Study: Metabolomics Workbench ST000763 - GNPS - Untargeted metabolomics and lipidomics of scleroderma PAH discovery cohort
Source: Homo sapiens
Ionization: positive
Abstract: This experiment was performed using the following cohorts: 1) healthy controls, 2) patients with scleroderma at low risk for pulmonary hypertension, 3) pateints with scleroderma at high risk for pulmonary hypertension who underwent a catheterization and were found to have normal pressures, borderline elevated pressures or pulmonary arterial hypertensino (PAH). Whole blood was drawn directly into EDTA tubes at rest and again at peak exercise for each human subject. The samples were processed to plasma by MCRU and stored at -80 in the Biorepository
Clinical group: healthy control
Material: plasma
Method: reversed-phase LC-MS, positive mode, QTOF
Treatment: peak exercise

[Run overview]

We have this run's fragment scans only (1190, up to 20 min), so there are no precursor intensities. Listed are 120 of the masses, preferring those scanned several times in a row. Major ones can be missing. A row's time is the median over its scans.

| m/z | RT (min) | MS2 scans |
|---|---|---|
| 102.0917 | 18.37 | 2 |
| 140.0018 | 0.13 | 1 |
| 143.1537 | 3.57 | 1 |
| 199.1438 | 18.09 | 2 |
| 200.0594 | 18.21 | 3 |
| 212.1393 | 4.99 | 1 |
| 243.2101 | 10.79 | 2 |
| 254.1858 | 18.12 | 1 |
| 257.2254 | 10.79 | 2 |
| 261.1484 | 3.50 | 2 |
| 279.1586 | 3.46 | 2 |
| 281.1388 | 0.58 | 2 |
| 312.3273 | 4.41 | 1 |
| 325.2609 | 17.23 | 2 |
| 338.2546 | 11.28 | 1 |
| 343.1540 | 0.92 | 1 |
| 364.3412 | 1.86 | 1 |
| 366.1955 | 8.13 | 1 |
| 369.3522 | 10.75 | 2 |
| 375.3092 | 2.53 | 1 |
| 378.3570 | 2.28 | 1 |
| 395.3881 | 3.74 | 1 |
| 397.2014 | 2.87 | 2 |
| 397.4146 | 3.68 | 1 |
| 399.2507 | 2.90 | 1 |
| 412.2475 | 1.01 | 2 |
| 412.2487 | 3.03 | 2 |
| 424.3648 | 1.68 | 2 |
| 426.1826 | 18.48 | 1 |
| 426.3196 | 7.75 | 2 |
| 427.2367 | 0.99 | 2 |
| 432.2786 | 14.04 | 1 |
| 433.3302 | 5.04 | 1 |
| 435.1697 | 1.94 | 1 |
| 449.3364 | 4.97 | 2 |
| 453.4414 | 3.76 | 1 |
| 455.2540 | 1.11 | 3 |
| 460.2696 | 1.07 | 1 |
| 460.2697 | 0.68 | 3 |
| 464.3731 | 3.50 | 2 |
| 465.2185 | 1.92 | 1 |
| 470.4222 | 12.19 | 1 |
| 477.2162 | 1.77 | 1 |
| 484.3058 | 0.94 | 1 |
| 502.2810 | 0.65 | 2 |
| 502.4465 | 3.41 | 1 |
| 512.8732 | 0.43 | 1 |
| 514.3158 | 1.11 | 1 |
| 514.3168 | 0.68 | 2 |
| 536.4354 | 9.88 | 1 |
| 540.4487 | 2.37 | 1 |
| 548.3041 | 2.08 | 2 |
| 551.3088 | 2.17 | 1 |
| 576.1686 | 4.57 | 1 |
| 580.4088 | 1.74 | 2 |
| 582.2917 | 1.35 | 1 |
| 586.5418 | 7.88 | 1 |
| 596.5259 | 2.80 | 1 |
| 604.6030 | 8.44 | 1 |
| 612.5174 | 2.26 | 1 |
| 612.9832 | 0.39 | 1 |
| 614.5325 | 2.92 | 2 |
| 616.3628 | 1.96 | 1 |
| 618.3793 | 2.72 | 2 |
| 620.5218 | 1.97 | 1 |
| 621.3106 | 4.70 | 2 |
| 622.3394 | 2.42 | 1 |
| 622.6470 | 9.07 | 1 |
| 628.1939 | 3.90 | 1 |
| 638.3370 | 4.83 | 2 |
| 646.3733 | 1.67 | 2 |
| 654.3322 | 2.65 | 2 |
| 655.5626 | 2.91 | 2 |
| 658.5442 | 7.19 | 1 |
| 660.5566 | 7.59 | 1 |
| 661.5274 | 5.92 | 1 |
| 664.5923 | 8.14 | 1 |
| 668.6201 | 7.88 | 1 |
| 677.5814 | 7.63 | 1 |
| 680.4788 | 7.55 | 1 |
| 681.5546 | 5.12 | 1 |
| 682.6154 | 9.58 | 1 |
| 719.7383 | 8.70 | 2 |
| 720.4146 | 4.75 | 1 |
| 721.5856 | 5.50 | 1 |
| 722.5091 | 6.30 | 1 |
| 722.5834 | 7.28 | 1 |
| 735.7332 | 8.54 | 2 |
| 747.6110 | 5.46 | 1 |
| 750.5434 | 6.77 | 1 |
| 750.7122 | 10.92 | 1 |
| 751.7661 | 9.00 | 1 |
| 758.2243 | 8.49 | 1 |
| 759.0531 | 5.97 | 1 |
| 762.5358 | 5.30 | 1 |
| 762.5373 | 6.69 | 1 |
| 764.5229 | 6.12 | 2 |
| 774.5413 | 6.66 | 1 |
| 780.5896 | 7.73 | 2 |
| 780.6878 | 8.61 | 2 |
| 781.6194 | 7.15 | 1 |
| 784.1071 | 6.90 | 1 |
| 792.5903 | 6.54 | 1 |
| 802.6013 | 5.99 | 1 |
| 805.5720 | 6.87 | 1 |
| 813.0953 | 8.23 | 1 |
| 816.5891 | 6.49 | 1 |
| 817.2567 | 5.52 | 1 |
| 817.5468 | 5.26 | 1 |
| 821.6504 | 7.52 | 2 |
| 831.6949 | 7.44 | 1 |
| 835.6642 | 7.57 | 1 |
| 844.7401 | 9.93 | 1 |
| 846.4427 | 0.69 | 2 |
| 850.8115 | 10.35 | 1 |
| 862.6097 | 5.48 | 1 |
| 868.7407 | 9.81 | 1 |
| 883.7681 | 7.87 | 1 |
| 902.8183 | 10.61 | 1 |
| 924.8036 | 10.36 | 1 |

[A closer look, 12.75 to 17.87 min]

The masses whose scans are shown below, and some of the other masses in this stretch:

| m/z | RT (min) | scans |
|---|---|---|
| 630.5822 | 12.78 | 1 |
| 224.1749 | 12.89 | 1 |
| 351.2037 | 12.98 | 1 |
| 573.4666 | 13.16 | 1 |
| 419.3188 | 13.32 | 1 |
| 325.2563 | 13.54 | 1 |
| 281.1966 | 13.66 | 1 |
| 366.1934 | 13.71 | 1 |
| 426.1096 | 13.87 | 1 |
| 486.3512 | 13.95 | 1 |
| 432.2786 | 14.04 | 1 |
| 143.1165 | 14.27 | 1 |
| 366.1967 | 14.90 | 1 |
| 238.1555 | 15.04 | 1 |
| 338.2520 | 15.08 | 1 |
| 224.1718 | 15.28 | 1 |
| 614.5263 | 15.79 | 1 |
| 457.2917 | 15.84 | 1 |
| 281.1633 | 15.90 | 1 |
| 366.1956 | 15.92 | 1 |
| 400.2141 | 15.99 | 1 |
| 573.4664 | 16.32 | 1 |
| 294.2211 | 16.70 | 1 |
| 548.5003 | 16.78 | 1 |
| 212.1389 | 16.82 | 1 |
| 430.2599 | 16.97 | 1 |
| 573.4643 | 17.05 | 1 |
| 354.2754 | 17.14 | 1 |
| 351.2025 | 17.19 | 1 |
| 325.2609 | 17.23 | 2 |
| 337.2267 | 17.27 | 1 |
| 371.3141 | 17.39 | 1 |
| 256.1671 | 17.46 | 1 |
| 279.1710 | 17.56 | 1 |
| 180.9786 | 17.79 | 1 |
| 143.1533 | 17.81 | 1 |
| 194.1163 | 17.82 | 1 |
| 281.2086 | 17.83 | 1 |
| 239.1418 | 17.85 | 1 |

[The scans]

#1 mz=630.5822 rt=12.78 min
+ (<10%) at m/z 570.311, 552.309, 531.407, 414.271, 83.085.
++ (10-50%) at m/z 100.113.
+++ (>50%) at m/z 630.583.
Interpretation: Low-mass fragments fit 100.113 C6H14N+, 83.085 C6H11+. Candidate ion formulas, none certain: C41H76NO3+, score 0.34. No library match.

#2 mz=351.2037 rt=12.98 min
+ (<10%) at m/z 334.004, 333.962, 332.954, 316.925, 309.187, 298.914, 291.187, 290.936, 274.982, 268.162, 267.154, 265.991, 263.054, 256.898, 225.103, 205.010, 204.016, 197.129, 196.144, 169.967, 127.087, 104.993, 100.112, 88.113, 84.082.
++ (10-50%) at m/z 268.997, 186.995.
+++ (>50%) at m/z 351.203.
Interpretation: Low-mass fragments fit 100.112 C6H14N+, 88.113 C5H14N+, 84.082 C5H10N+. Commonly read as 84.082 (lysine or pipecolate immonium), though other structures fit. No confident formula. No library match.

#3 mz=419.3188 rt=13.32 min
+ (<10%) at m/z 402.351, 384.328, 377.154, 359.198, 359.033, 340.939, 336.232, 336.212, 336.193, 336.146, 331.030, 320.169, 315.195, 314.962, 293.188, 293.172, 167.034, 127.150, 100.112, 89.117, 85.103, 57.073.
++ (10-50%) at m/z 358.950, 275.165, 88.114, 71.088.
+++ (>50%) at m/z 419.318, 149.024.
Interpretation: Ion formula C26H43O4+; adduct and structure open. Estimated probability 0.91. Class: Benzene and substituted derivatives.
Possible structures for C26H42O4 [M+H]+ (probability):
Diisononyl phthalate, CC(C)CCCCCCOC(=O)c1ccccc1C(=O)OCCCCCCC(C)C, p=8%
bis(4,6-dimethylheptyl) benzene-1,2-dicarboxylate, CC(C)CC(C)CCCOC(=O)c1ccccc1C(=O)OCCCC(C)CC(C)C, p=7%
bis(3,4,5-trimethylhexyl) benzene-1,2-dicarboxylate, CC(C)C(C)C(C)CCOC(=O)c1ccccc1C(=O)OCCC(C)C(C)C(C)C, p=6%
something else, p=79%
Fragment ions:
127.150: C9H19+
149.024: C8H5O3+
167.034: C8H7O4+
275.165: C17H23O3+
419.318: C26H43O4+ precursor

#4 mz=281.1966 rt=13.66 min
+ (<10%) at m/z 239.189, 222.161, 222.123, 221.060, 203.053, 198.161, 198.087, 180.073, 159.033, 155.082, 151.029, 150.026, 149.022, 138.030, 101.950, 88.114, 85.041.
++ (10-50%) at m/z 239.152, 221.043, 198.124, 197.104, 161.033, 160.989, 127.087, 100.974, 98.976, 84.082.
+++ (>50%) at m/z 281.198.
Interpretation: Neutral losses: C3H6 to 239.152, C3H9N to 222.123. Low-mass fragments fit 85.041 C3H5N2O+, 84.082 C5H10N+. Commonly read as 84.082 (lysine or pipecolate immonium), though other structures fit. No confident formula. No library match.

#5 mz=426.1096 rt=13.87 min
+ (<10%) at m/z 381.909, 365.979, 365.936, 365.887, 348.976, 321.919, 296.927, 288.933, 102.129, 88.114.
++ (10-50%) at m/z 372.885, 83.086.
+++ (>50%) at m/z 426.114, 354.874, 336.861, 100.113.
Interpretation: Low-mass fragments fit 100.113 C6H14N+, 83.086 C6H11+. No confident formula. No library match.

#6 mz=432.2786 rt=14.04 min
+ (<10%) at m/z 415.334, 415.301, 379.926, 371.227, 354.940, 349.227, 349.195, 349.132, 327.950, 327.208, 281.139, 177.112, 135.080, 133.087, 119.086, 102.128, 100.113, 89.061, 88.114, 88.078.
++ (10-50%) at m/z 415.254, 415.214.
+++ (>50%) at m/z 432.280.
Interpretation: Neutral losses: NH3 to 415.254. Candidate ion formulas, none certain: C22H42NO5S+, score 0.57. Under C22H42NO5S+: assigned ions: 415.254 C22H39O5S+, 371.227 C20H35O4S+, 135.080 C9H11O+, 119.086 C9H11+. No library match.

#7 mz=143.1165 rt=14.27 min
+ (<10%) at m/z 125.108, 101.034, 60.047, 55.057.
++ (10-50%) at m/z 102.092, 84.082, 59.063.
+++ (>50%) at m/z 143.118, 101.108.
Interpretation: Likely formula C7H14N2O ([M+H]+, ion C7H15N2O+). Estimated probability 0.83.
Fragment ions:
84.082: C5H10N+ loss of C2H5NO
101.108: C5H13N2+ loss of C2H2O
102.092: C5H12NO+ loss of C2H3N
143.118: C7H15N2O+ precursor

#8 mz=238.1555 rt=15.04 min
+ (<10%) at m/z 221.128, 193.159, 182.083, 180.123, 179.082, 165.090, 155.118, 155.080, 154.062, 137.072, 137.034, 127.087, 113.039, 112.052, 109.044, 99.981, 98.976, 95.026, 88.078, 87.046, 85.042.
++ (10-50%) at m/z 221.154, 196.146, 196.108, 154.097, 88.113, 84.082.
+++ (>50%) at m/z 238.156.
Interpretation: Tentative composition C12H20N3O2+. This ion alone may not settle the call. Estimated probability 0.59.
Fragment ions:
84.082: C5H10N+
88.113: C5H14N+
113.039: C9H5+
127.087: C6H11N2O+
137.034: C6H5N2O2+
137.072: C7H9N2O+
154.062: C6H8N3O2+ loss of C6H12
154.097: C7H12N3O+ loss of C5H8O
155.118: C8H15N2O+ loss of C4H5NO
179.082: C9H11N2O2+ loss of C3H9N
196.108: C9H14N3O2+ loss of C3H6
196.146: C10H18N3O+ loss of C2H2O
221.128: C12H17N2O2+ loss of NH3
238.156: C12H20N3O2+ precursor

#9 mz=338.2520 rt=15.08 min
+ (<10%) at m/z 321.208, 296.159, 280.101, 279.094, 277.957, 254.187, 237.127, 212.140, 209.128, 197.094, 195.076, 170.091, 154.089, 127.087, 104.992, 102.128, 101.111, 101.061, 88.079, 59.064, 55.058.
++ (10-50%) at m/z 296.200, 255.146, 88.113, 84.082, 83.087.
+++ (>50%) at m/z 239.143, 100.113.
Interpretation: Low-mass fragments fit 102.128 C6H16N+, 100.113 C6H14N+, 88.113 C5H14N+, 83.087 C6H11+. No confident formula. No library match.

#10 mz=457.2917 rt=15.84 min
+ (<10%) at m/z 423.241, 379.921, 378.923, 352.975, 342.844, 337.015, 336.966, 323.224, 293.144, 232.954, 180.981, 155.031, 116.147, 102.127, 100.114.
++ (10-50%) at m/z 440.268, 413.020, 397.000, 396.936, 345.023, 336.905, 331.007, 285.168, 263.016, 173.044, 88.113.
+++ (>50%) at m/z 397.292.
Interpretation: Low-mass fragments fit 102.127 C6H16N+, 88.113 C5H14N+. No confident formula. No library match.

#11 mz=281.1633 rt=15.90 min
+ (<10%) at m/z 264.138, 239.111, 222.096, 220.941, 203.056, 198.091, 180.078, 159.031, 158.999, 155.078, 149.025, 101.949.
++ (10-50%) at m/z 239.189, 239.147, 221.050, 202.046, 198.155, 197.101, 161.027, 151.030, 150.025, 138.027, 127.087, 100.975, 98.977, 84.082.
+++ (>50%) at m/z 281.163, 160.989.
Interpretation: Neutral losses: NH3 to 264.138. Low-mass fragments fit 84.082 C5H10N+. Commonly read as 84.082 (lysine or pipecolate immonium), though other structures fit. No confident formula. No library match.

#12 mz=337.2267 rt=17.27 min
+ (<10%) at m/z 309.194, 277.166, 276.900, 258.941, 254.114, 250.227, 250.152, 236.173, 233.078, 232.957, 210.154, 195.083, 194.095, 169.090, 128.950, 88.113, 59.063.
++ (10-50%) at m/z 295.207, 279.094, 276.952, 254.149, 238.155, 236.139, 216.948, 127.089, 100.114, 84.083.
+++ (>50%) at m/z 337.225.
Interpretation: Neutral losses: C2H4 to 309.194. Low-mass fragments fit 100.114 C6H14N+, 88.113 C5H14N+. No confident formula. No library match.

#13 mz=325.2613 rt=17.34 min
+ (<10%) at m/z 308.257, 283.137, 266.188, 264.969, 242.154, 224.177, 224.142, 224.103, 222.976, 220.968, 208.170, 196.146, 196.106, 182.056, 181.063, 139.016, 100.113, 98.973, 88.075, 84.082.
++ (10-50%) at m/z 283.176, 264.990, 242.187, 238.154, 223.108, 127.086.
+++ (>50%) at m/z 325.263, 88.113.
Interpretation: Low-mass fragments fit 100.113 C6H14N+, 88.113 C5H14N+, 84.082 C5H10N+. Candidate ion formulas, none certain: C17H33N4O2+, score 0.12. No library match.

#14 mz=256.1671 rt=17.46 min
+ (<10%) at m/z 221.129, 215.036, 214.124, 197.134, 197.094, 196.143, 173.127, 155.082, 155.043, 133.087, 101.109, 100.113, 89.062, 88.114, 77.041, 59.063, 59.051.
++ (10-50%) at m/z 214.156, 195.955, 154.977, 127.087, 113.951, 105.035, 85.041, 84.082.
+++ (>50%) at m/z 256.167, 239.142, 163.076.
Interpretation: Tentative composition C12H22N3O3+.

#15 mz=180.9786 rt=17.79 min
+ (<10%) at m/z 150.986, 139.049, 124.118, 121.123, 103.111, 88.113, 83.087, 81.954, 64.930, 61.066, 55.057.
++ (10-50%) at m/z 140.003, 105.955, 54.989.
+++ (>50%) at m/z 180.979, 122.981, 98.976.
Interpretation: Reads as inorganic or metal-containing ion. Estimated probability 0.80.

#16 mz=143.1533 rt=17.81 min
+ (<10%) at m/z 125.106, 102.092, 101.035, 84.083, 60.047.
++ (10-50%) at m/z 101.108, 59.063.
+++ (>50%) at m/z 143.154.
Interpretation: Likely formula C8H18N2 ([M+H]+, ion C8H19N2+).

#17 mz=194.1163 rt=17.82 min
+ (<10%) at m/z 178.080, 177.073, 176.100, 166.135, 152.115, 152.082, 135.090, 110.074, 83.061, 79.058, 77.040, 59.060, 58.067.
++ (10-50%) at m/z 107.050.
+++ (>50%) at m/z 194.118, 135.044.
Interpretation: Ion formula C11H16NO2+; adduct and structure open. Estimated probability 0.91.
Fragment ions:
77.040: C6H5+
107.050: C7H7O+ loss of C4H9NO
135.044: C8H7O2+ loss of C3H9N
194.118: C11H16NO2+ precursor

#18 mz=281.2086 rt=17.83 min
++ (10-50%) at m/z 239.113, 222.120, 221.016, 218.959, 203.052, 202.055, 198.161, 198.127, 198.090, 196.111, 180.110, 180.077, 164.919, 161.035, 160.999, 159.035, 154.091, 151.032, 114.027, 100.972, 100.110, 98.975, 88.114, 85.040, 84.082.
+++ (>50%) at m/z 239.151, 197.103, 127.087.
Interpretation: No confident formula. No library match.

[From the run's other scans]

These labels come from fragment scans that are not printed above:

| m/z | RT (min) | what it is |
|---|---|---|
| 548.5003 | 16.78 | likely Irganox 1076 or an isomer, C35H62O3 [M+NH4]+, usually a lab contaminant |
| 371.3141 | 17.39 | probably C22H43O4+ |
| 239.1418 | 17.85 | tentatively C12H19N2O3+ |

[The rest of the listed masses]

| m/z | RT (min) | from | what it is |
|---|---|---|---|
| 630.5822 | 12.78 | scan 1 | not assigned |
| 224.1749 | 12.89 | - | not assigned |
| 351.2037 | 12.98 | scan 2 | not assigned |
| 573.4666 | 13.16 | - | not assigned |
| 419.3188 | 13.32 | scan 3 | C26H43O4+ |
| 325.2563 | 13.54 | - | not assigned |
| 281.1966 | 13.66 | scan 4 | not assigned |
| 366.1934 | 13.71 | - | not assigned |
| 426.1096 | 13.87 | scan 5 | not assigned |
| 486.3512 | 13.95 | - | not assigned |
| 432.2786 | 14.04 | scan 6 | not assigned |
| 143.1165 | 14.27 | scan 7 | probably C7H14N2O [M+H]+ |
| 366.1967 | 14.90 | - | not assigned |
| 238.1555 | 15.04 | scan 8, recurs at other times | tentatively C12H20N3O2+ (perhaps background, or a peak's tail) |
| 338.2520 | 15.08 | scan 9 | not assigned |
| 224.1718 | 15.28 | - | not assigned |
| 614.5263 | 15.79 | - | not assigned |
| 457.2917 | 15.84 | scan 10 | not assigned |
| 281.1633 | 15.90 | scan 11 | not assigned |
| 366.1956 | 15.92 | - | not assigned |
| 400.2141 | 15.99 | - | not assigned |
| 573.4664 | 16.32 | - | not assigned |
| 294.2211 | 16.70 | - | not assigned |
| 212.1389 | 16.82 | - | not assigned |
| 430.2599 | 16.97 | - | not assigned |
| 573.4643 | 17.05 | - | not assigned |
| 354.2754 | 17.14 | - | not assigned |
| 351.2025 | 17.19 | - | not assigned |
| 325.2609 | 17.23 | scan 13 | not assigned |
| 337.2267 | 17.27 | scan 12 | not assigned |
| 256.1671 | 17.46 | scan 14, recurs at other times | tentatively C12H22N3O3+ (perhaps background, or a peak's tail) |
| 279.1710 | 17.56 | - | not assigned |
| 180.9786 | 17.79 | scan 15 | probably an inorganic or metal-containing ion |
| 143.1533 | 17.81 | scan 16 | probably C8H18N2 [M+H]+ |
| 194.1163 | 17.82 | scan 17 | C11H16NO2+ |
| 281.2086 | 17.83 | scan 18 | not assigned |